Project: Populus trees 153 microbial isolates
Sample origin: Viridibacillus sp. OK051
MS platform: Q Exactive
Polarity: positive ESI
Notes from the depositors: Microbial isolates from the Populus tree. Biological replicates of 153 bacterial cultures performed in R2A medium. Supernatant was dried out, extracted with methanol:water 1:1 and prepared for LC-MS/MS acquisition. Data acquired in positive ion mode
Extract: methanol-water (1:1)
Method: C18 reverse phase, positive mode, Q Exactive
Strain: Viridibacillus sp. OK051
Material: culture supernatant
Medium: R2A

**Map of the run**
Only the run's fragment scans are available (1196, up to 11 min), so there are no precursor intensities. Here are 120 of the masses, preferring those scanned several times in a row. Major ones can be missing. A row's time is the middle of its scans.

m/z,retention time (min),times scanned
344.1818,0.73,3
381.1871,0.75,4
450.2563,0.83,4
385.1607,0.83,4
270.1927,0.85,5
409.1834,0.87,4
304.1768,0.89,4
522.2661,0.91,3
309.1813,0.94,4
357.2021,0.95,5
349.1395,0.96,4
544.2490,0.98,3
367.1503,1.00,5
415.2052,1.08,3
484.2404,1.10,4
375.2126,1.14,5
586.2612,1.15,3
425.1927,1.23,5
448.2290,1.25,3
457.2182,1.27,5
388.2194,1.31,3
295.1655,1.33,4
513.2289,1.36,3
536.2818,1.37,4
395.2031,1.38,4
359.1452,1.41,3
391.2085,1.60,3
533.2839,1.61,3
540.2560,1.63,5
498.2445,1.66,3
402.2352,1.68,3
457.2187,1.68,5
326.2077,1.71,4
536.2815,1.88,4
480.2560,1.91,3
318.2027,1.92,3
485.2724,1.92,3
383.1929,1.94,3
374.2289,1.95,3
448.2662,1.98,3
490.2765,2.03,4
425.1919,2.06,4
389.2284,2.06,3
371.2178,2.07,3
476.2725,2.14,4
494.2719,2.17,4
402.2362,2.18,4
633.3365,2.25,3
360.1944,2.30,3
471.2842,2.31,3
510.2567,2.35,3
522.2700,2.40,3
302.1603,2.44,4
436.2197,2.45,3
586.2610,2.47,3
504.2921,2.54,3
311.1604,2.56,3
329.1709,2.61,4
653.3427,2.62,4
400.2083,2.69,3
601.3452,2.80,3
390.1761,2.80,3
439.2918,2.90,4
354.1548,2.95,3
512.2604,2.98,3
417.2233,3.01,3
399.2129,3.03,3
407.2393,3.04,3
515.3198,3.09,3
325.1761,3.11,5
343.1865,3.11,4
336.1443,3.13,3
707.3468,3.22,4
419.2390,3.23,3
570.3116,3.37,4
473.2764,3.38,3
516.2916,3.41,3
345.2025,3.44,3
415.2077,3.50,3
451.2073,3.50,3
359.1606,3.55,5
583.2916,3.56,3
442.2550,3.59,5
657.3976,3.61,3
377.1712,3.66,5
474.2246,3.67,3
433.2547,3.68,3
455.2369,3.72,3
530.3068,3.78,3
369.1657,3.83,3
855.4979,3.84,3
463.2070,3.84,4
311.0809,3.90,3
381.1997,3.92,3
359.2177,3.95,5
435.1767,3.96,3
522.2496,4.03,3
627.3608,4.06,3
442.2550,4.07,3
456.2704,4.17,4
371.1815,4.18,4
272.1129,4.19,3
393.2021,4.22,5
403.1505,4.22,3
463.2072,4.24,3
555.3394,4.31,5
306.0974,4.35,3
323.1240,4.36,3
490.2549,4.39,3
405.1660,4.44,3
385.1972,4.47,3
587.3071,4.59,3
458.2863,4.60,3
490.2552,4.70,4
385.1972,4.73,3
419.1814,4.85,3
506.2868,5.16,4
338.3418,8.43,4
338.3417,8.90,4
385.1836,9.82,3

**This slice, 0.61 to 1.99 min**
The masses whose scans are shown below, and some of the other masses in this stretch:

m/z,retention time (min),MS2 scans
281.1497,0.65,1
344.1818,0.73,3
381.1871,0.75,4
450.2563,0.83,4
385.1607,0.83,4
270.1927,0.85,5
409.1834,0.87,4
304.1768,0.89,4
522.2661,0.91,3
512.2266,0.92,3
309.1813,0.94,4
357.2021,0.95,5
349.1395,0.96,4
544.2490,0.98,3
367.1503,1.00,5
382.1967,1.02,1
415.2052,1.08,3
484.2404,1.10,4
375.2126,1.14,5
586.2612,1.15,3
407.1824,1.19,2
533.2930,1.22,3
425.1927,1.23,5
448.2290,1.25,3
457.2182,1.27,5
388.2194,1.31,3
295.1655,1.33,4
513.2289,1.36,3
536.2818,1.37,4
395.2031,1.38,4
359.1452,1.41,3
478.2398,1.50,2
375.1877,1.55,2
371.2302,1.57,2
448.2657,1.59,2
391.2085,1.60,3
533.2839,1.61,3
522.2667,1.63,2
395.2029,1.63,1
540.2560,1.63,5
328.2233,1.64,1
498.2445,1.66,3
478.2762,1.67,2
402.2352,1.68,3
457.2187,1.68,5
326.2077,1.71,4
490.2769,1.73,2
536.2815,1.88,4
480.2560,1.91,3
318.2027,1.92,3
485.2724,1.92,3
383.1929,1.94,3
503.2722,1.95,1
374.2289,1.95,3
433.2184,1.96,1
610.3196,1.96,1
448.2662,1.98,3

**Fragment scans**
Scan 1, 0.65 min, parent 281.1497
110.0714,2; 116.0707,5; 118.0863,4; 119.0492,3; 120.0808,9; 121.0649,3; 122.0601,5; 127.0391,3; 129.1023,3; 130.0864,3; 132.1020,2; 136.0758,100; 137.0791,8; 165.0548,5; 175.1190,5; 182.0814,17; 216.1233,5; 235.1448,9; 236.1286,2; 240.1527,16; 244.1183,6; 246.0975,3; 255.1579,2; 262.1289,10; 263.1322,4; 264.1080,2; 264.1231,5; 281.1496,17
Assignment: C14H20N2O4, [M+H]+: Tyrosyl-Valine or an isomer (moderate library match). CC(C)C(NC(=O)C(N)Cc1ccc(O)cc1)C(=O)O. (Organic acids and derivatives / Carboxylic acids and derivatives).
Assigned peaks: 116.0707 C5H10NO2+; 118.0863 C5H12NO2+; 119.0492 C8H7O+; 121.0649 C8H9O+; 136.0758 C8H10NO+; 235.1448 C13H19N2O2+ loss of CH2O2; 236.1286 C13H18NO3+ loss of CH3NO; 264.1231 C14H18NO4+ loss of NH3; 281.1496 C14H21N2O4+ precursor

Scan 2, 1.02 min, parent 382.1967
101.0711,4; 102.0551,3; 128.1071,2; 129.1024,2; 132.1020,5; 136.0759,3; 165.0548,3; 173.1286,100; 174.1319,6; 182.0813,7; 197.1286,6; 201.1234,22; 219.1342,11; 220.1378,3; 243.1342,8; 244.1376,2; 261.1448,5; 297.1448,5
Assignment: C18H28N3O6+; most likely C18H27N3O6 as [M+H]+. No structure assigned. Estimated probability 0.91.
Assigned peaks: 132.1020 C6H14NO2+; 173.1286 C8H17N2O2+; 182.0813 C9H12NO3+; 197.1286 C10H17N2O2+; 201.1234 C9H17N2O3+; 219.1342 C9H19N2O4+; 243.1342 C11H19N2O4+; 261.1448 C11H21N2O5+; 297.1448 C14H21N2O5+ loss of C4H7NO

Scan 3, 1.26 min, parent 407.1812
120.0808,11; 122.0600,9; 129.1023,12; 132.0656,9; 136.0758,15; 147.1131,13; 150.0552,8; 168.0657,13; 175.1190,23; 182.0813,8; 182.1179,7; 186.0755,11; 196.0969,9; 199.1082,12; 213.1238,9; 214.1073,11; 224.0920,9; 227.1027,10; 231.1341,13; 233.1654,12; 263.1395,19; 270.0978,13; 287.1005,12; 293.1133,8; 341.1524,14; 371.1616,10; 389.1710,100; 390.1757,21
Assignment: C20H27N2O7+; most likely C20H26N2O7 as [M+H]+. No structure assigned. Estimated probability 0.80.
Assigned peaks: 122.0600 C7H8NO+; 132.0656 C5H10NO3+; 136.0758 C8H10NO+; 147.1131 C6H15N2O2+; 150.0552 C8H8NO2+; 168.0657 C8H10NO3+; 182.0813 C9H12NO3+; 182.1179 C10H16NO2+; 186.0755 C8H12NO4+; 196.0969 C10H14NO3+; 199.1082 C9H15N2O3+; 213.1238 C10H17N2O3+; 214.1073 C10H16NO4+; 224.0920 C11H14NO4+; 227.1027 C10H15N2O4+; 231.1341 C10H19N2O4+; 233.1654 C14H21N2O+; 263.1395 C14H19N2O3+; 270.0978 C12H16NO6+; 287.1005 C12H17NO7+•; 293.1133 C14H17N2O5+; 371.1616 C20H23N2O5+ loss of 2 H2O; 389.1710 C20H25N2O6+ loss of H2O

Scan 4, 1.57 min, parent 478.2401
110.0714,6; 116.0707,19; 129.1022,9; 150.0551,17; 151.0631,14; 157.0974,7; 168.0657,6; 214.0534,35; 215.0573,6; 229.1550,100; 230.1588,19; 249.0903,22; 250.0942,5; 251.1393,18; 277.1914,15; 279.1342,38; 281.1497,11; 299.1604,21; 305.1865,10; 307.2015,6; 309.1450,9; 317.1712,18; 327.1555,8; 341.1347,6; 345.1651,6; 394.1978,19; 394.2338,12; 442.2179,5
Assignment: By mass alone: 168.0657 C8H10NO3+, 157.0974 C7H13N2O2+, 116.0707 C5H10NO2+, 110.0714 C5H8N3+. Formula: undetermined. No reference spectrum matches.

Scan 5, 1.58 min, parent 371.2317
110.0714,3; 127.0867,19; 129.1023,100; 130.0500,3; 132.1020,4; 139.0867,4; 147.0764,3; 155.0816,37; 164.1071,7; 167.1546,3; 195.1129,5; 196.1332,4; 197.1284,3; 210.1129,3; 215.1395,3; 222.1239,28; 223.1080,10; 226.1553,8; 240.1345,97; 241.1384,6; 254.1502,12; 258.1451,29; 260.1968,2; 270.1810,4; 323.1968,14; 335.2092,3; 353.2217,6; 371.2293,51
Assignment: By mass alone: 164.1071 C10H14NO+, 155.0816 C7H11N2O2+, 127.0867 C6H11N2O+. Formula: undetermined. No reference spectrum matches.

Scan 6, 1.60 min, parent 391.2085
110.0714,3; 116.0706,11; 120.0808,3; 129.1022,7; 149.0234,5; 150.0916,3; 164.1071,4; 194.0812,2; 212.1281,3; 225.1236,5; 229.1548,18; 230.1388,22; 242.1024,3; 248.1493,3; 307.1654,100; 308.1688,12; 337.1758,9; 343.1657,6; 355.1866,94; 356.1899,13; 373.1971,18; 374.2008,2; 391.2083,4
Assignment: Ion formula probably C17H31N2O8+. Estimated probability 0.76.
Assigned peaks: 116.0706 C5H10NO2+; 149.0234 C8H5O3+; 164.1071 C10H14NO+; 225.1236 C11H17N2O3+; 229.1548 C11H21N2O3+; 230.1388 C11H20NO4+; 307.1654 C16H23N2O4+; 337.1758 C17H25N2O5+ loss of 3 H2O; 355.1866 C17H27N2O6+ loss of 2 H2O; 373.1971 C17H29N2O7+ loss of H2O; 391.2083 C17H31N2O8+ precursor

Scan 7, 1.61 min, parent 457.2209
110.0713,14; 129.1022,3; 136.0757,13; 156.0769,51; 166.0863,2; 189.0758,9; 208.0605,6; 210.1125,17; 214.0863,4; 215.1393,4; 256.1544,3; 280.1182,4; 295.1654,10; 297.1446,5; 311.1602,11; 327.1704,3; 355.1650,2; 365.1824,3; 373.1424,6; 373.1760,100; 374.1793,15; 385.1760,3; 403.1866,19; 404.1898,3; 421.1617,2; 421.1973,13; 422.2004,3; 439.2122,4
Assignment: By mass alone: 156.0769 C6H10N3O2+, 136.0757 C8H10NO+, 110.0713 C5H8N3+. Formula: undetermined. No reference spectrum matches.

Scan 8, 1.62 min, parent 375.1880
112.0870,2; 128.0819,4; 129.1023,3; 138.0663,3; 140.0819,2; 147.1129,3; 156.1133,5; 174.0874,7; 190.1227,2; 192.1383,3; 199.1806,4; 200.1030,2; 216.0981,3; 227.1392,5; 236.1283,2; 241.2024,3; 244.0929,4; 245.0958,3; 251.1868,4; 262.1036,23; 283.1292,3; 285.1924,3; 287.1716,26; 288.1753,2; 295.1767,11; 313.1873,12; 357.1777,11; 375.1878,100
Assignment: Ion formula probably C15H27N4O7+. Estimated probability 0.64.
Assigned peaks: 112.0870 C5H10N3+; 128.0819 C5H10N3O+; 138.0663 C6H8N3O+; 140.0819 C6H10N3O+; 147.1129 C6H15N2O2+; 156.1133 C7H14N3O+; 174.0874 C6H12N3O3+; 190.1227 C12H16NO+; 192.1383 C12H18NO+; 199.1806 C11H23N2O+; 200.1030 C8H14N3O3+; 216.0981 C8H14N3O4+; 227.1392 C11H19N2O3+; 236.1283 C13H18NO3+; 241.2024 C12H25N4O+; 244.0929 C9H14N3O5+; 251.1868 C13H23N4O+; 262.1036 C9H16N3O6+; 283.1292 C13H19N2O5+ loss of C2H8N2O2; 285.1924 C13H25N4O3+ loss of C2H2O4; 287.1716 C12H23N4O4+ loss of C3H4O3; 295.1767 C14H23N4O3+ loss of CH4O4; 313.1873 C14H25N4O4+ loss of CH2O3; 357.1777 C15H25N4O6+ loss of H2O; 375.1878 C15H27N4O7+ precursor

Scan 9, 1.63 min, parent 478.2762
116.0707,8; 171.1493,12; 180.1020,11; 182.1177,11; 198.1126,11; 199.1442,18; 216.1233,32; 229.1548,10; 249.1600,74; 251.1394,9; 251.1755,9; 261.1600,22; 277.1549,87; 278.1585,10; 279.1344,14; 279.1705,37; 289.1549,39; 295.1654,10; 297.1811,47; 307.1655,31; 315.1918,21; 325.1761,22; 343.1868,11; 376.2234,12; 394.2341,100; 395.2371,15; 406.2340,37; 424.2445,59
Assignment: C21H40N3O9+; most likely C21H39N3O9 as [M+H]+. No structure assigned. Estimated probability 0.72.
Assigned peaks: 116.0707 C5H10NO2+; 171.1493 C9H19N2O+; 180.1020 C10H14NO2+; 182.1177 C10H16NO2+; 198.1126 C10H16NO3+; 199.1442 C10H19N2O2+; 216.1233 C10H18NO4+; 229.1548 C11H21N2O3+; 249.1600 C14H21N2O2+; 251.1394 C13H19N2O3+; 251.1755 C14H23N2O2+; 261.1600 C15H21N2O2+; 297.1811 C15H25N2O4+; 315.1918 C15H27N2O5+; 343.1868 C16H27N2O6+; 376.2234 C20H30N3O4+; 394.2341 C20H32N3O5+; 406.2340 C21H32N3O5+; 424.2445 C21H34N3O6+ loss of 3 H2O
Chance of each structure for C21H39N3O9 [M+H]+: CC(C)C(NC(=O)C(NC(=O)C(NCC(=O)C(O)C(O)C(O)CO)C(C)C)C(C)C)C(=O)O (in silico): 12%; none of these: 88%

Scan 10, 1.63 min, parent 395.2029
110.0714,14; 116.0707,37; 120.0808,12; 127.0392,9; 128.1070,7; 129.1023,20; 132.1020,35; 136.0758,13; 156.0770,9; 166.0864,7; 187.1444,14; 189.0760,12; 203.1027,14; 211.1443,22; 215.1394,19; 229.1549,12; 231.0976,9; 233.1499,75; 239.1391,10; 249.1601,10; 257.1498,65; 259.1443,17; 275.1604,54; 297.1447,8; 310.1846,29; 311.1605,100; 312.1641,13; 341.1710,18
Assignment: Ion formula probably C16H31N2O9+. Estimated probability 0.53.
Assigned peaks: 116.0707 C5H10NO2+; 127.0392 C6H7O3+; 128.1070 C7H14NO+; 132.1020 C6H14NO2+; 136.0758 C8H10NO+; 166.0864 C9H12NO2+; 187.1444 C9H19N2O2+; 189.0760 C8H13O5+; 203.1027 C8H15N2O4+; 211.1443 C11H19N2O2+; 215.1394 C10H19N2O3+; 229.1549 C11H21N2O3+; 231.0976 C9H15N2O5+; 233.1499 C10H21N2O4+; 249.1601 C14H21N2O2+; 257.1498 C12H21N2O4+; 259.1443 C15H19N2O2+; 275.1604 C12H23N2O5+; 297.1447 C14H21N2O5+; 311.1605 C15H23N2O5+; 341.1710 C16H25N2O6+ loss of 3 H2O

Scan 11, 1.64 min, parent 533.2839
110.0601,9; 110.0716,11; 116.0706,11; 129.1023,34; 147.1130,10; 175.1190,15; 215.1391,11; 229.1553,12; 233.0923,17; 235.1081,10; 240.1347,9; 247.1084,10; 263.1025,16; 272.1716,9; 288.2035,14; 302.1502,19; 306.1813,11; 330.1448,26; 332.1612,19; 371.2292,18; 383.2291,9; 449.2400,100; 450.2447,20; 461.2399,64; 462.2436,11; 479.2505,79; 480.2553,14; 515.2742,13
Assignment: Neutral losses: H2O to 515.2742. By mass alone: 147.1130 C6H15N2O2+, 116.0706 C5H10NO2+, 110.0716 C5H8N3+, 110.0601 C6H8NO+. Formula candidates: C24H37N8O6+ 0.12. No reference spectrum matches.

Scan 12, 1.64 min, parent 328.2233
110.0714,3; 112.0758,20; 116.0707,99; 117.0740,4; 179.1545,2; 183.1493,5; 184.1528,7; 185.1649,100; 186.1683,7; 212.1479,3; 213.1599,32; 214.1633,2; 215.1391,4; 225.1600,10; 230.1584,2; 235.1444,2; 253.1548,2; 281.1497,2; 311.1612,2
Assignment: C16H30N3O4+; most likely C16H29N3O4 as [M+H]+. No structure assigned. Estimated probability 0.96. Class: Carboxylic acids and derivatives.
Assigned peaks: 112.0758 C6H10NO+; 116.0707 C5H10NO2+; 183.1493 C10H19N2O+; 185.1649 C10H21N2O+; 213.1599 C11H21N2O2+; 215.1391 C10H19N2O3+; 225.1600 C12H21N2O2+
Chance of each structure for C16H29N3O4 [M+H]+: Val-Leu-Pro, CC(C)CC(NC(=O)C(N)C(C)C)C(=O)N1CCCC1C(=O)O: 11%; Val-Ile-Pro, CCC(C)C(NC(=O)C(N)C(C)C)C(=O)N1CCCC1C(=O)O: 10%; Ile-Val-Pro, CCC(C)C(N)C(=O)NC(C(=O)N1CCCC1C(=O)O)C(C)C: 5%; none of these: 74%

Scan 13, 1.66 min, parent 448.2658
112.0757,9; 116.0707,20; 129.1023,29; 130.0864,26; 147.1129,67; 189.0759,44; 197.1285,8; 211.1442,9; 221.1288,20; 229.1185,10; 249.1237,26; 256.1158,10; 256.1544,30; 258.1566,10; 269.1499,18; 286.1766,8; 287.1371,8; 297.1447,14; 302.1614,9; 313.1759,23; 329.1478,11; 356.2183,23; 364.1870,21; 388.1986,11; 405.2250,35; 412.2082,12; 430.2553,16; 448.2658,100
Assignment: Neutral losses: H2O to 430.2553. Formula candidates: C20H38N3O8+ 0.53. Top candidate: [M+H]+ of C20H37N3O8. If C20H38N3O8+: assigned ions: 430.2553 C20H36N3O7+, 405.2250 C18H33N2O8+, 364.1870 C18H26N3O5+, 356.2183 C17H30N3O5+, 313.1759 C15H25N2O5+, 286.1766 C13H24N3O4+, 269.1499 C13H21N2O4+, 256.1544 C13H22NO4+, 229.1185 C10H17N2O4+, 221.1288 C12H17N2O2+, 211.1442 C11H19N2O2+, 197.1285 C10H17N2O2+, 189.0759 C8H13O5+, 147.1129 C6H15N2O2+, 130.0864 C6H12NO2+, 116.0707 C5H10NO2+, 112.0757 C6H10NO+. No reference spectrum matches.

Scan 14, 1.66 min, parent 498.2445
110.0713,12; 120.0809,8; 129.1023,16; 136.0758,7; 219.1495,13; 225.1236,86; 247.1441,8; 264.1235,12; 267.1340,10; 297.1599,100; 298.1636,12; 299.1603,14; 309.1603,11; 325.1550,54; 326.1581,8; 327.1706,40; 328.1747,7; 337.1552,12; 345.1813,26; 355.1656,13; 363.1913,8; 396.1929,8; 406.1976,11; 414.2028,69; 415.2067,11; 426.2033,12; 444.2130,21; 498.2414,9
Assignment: Neutral losses: 3 H2O to 444.2130. By mass alone: 136.0758 C8H10NO+, 110.0713 C5H8N3+. Formula: undetermined. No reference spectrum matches.

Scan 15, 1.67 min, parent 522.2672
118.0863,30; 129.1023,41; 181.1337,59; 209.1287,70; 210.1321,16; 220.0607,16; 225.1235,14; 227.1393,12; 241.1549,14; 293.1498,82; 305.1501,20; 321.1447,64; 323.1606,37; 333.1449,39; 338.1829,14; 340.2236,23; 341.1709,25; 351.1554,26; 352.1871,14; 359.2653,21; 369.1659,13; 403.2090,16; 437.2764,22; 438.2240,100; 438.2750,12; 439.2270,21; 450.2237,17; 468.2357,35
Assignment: Neutral losses: 3 H2O to 468.2357. By mass alone: 118.0863 C5H12NO2+. Formula: undetermined. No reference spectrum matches.

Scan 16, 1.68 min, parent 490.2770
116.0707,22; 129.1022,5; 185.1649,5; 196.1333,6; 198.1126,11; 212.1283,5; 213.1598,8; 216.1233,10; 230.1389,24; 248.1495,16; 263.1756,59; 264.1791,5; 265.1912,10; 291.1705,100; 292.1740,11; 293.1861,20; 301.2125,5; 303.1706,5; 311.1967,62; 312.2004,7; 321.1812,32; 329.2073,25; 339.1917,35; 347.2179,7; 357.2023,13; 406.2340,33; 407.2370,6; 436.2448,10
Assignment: C22H40N3O9+; most likely C22H39N3O9 as [M+H]+. No structure assigned. A better scan would help confirm this. Estimated probability 0.82.
Assigned peaks: 116.0707 C5H10NO2+; 185.1649 C10H21N2O+; 196.1333 C11H18NO2+; 198.1126 C10H16NO3+; 212.1283 C11H18NO3+; 213.1598 C11H21N2O2+; 216.1233 C10H18NO4+; 230.1389 C11H20NO4+; 248.1495 C11H22NO5+; 263.1756 C15H23N2O2+; 265.1912 C15H25N2O2+; 293.1861 C16H25N2O3+; 301.2125 C15H29N2O4+; 311.1967 C16H27N2O4+; 329.2073 C16H29N2O5+; 339.1917 C17H27N2O5+; 347.2179 C16H31N2O6+; 357.2023 C17H29N2O6+; 406.2340 C21H32N3O5+; 436.2448 C22H34N3O6+ loss of 3 H2O

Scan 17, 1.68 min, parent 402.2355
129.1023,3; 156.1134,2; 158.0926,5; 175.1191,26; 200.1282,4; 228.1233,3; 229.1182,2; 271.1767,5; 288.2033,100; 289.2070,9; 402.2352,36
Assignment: C17H32N5O6+; most likely C17H31N5O6 as [M+H]+. No structure assigned. A better scan would help confirm this. Estimated probability 0.78.
Assigned peaks: 158.0926 C6H12N3O2+; 175.1191 C6H15N4O2+; 200.1282 C10H18NO3+; 271.1767 C12H23N4O3+; 288.2033 C12H26N5O3+; 402.2352 C17H32N5O6+ precursor

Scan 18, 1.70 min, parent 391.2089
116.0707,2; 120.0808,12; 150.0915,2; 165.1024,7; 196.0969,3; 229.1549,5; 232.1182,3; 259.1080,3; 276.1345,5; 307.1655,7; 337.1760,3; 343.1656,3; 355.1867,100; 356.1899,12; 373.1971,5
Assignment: C17H31N2O8+; most likely C17H30N2O8 as [M+H]+. No structure assigned. Estimated probability 0.84. Class: Carboxylic acids and derivatives. A better scan would help confirm this.
Assigned peaks: 165.1024 C9H13N2O+; 229.1549 C11H21N2O3+; 307.1655 C16H23N2O4+; 355.1867 C17H27N2O6+ loss of 2 H2O; 373.1971 C17H29N2O7+ loss of H2O

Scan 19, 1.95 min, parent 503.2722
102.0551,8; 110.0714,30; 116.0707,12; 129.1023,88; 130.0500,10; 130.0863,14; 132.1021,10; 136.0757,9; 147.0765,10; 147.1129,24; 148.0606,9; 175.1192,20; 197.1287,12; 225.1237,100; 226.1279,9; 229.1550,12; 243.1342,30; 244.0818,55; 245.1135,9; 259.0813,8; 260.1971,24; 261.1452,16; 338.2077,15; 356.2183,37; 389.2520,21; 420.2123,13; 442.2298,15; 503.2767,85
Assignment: By mass alone: 148.0606 C5H10NO4+, 147.1129 C6H15N2O2+, 147.0765 C5H11N2O3+, 136.0757 C8H10NO+, 132.1021 C6H14NO2+, 130.0863 C6H12NO2+, 130.0500 C5H8NO3+, 116.0707 C5H10NO2+, 110.0714 C5H8N3+, 102.0551 C4H8NO2+. Often a marker: 110.0714 (histidine immonium); isomers are possible. Formula: undetermined. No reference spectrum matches.

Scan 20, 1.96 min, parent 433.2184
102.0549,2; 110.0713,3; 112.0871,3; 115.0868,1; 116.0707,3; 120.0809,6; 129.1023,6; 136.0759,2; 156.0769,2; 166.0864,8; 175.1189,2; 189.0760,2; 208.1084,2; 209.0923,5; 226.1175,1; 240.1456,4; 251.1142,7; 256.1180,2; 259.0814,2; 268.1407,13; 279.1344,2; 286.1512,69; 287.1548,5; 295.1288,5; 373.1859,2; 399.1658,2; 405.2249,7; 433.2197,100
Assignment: C20H29N6O5+; most likely C20H28N6O5 as [M+H]+. No structure assigned. Estimated probability 0.85. Class: Polypeptides.
Assigned peaks: 110.0713 C5H8N3+; 112.0871 C5H10N3+; 166.0864 C9H12NO2+; 209.0923 C10H13N2O3+; 240.1456 C10H18N5O2+; 251.1142 C11H15N4O3+; 268.1407 C11H18N5O3+; 286.1512 C11H20N5O4+; 295.1288 C14H19N2O5+; 405.2249 C19H29N6O4+ loss of CO; 433.2197 C20H29N6O5+ precursor

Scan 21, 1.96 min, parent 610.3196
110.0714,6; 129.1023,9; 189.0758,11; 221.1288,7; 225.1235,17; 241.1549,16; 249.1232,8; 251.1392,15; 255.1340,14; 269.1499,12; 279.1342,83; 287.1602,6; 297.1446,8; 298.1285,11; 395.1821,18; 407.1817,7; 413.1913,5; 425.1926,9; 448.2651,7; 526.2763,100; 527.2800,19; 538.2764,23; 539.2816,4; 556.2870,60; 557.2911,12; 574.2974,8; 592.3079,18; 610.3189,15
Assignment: Ion formula probably C27H44N7O9+. A better scan would help confirm this. Estimated probability 0.60.
Assigned peaks: 110.0714 C5H8N3+; 189.0758 C8H13O5+; 221.1288 C12H17N2O2+; 225.1235 C11H17N2O3+; 241.1549 C12H21N2O3+; 249.1232 C13H17N2O3+; 251.1392 C13H19N2O3+; 255.1340 C12H19N2O4+; 269.1499 C13H21N2O4+; 279.1342 C14H19N2O4+; 287.1602 C13H23N2O5+; 297.1446 C14H21N2O5+; 298.1285 C14H20NO6+; 395.1821 C19H27N2O7+; 407.1817 C20H27N2O7+; 413.1913 C19H29N2O8+; 425.1926 C20H29N2O8+; 448.2651 C20H38N3O8+; 556.2870 C27H38N7O6+ loss of 3 H2O; 574.2974 C27H40N7O7+ loss of 2 H2O; 592.3079 C27H42N7O8+ loss of H2O; 610.3189 C27H44N7O9+ precursor

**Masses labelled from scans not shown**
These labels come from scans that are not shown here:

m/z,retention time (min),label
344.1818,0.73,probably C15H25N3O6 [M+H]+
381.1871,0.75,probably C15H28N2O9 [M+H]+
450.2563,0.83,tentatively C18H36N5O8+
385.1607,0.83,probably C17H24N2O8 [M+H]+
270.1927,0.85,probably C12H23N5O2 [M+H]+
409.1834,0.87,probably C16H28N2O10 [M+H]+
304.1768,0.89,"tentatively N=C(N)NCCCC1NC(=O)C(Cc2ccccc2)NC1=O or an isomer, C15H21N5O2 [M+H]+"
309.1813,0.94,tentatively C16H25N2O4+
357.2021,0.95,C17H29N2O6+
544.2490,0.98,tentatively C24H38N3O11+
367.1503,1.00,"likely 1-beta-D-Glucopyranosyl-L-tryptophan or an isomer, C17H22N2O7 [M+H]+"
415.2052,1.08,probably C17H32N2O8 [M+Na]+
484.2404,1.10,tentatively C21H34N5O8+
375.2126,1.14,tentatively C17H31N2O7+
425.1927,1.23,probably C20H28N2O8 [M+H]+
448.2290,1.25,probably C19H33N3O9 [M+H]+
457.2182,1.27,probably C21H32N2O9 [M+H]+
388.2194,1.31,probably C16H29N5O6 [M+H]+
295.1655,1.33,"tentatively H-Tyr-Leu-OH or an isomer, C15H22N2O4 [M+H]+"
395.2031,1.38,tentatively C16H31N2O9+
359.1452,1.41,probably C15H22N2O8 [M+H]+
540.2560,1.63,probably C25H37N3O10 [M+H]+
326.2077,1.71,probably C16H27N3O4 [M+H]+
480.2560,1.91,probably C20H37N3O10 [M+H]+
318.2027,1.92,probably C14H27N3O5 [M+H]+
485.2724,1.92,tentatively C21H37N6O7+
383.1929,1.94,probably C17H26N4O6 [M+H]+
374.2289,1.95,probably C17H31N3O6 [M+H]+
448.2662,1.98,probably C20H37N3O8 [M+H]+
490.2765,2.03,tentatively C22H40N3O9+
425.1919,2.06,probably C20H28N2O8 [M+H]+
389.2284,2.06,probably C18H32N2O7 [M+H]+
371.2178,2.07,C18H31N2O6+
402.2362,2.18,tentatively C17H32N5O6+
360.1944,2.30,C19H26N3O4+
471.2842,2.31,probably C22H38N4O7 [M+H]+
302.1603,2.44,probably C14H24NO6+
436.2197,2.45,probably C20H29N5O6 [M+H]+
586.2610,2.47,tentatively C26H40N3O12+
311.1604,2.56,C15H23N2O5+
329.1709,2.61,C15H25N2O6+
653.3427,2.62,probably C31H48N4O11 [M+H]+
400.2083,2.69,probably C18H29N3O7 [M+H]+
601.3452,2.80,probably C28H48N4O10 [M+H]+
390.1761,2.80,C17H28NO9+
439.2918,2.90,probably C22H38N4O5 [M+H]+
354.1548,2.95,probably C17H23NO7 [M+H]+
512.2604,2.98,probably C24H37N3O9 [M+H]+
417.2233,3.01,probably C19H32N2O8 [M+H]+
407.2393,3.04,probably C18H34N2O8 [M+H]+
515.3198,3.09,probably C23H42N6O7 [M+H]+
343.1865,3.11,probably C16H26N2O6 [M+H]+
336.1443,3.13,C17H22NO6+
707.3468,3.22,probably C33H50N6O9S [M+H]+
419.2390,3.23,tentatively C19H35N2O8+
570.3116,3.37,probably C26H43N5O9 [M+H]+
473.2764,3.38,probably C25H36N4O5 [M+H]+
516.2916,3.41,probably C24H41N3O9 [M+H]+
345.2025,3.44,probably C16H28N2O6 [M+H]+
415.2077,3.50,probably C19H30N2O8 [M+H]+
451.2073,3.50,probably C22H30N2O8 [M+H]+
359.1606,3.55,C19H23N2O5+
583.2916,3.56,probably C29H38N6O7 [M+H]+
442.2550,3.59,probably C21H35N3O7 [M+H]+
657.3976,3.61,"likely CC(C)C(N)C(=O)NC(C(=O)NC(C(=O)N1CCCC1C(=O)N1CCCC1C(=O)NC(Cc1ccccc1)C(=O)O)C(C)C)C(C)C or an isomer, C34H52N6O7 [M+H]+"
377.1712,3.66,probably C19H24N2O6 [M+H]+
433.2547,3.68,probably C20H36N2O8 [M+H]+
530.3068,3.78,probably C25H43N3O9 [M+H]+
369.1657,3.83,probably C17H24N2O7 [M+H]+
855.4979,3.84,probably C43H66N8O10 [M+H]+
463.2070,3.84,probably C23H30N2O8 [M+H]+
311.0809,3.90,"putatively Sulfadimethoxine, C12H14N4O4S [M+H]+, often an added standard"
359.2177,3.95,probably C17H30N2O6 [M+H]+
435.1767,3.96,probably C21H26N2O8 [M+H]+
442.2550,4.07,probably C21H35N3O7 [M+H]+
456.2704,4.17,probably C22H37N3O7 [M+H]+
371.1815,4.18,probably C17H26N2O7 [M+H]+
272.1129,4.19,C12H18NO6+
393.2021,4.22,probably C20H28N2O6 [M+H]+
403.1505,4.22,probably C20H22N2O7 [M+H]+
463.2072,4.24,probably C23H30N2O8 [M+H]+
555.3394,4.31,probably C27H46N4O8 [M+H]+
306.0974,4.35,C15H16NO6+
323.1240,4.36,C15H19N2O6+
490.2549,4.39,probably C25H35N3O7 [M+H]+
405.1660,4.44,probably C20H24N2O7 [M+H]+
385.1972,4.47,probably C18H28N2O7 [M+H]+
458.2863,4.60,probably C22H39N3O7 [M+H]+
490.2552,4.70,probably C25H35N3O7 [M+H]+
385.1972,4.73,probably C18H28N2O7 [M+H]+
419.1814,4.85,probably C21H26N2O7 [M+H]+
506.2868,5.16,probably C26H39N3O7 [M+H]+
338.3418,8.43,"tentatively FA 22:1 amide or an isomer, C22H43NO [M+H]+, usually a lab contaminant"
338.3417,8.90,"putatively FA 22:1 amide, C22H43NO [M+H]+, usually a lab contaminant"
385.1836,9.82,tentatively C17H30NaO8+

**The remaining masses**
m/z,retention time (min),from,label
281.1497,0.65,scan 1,"tentatively Tyrosyl-Valine or an isomer, C14H20N2O4 [M+H]+"
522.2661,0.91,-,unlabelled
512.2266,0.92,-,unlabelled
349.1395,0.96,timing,probably [M+H-H2O]+ of the molecule that gives 367.1503 (likely 1-beta-D-Glucopyranosyl-L-tryptophan or an isomer)
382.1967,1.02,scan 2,probably C18H27N3O6 [M+H]+
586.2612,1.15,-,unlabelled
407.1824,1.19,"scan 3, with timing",probably [M+H-H2O]+ of the molecule that gives 425.1927 (C20H28N2O8)
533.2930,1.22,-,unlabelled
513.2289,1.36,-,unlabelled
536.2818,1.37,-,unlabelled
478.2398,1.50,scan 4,unlabelled
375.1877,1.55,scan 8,tentatively C15H27N4O7+
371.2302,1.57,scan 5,unlabelled
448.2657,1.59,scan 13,unlabelled
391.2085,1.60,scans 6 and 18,probably C17H30N2O8 [M+H]+
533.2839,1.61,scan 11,unlabelled
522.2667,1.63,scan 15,unlabelled
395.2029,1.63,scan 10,tentatively C16H31N2O9+
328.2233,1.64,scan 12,probably C16H29N3O4 [M+H]+
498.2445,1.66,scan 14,unlabelled
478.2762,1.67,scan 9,probably C21H39N3O9 [M+H]+
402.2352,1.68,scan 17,probably C17H31N5O6 [M+H]+
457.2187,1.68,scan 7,unlabelled
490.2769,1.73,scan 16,probably C22H39N3O9 [M+H]+
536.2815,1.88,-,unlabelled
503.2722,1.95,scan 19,unlabelled
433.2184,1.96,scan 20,probably C20H28N6O5 [M+H]+
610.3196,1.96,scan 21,tentatively C27H44N7O9+
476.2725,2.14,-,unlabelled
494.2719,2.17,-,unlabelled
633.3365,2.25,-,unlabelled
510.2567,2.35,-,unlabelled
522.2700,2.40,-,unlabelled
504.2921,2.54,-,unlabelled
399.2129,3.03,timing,probably [M+H-H2O]+ of the molecule that gives 417.2233 (C19H32N2O8)
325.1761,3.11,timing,probably [M+H-H2O]+ of the molecule that gives 343.1865 (C16H26N2O6)
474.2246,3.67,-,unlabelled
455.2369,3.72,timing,probably [M+Na]+ of the molecule that gives 433.2547 (C20H36N2O8)
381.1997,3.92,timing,probably [M+Na]+ of the molecule that gives 359.2177 (C17H30N2O6)
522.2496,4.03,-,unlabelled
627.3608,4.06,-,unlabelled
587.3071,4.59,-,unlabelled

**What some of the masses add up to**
- At 1.00 min, 2 masses probably come from one molecule, likely 1-beta-D-Glucopyranosyl-L-tryptophan or an isomer (C17H22N2O7): 367.1503 [M+H]+ and 349.1395 [M+H-H2O]+.
- At 1.23 min, 2 masses probably come from one molecule, C20H28N2O8: 425.1927 [M+H]+ and 407.1824 [M+H-H2O]+.
- At 3.01 min, 2 masses probably come from one molecule, C19H32N2O8: 417.2233 [M+H]+ and 399.2129 [M+H-H2O]+.
- At 3.11 min, 2 masses probably come from one molecule, C16H26N2O6: 343.1865 [M+H]+ and 325.1761 [M+H-H2O]+.
- At 3.68 min, 2 masses probably come from one molecule, C20H36N2O8: 433.2547 [M+H]+ and 455.2369 [M+Na]+.
- At 3.95 min, 2 masses probably come from one molecule, C17H30N2O6: 359.2177 [M+H]+ and 381.1997 [M+Na]+.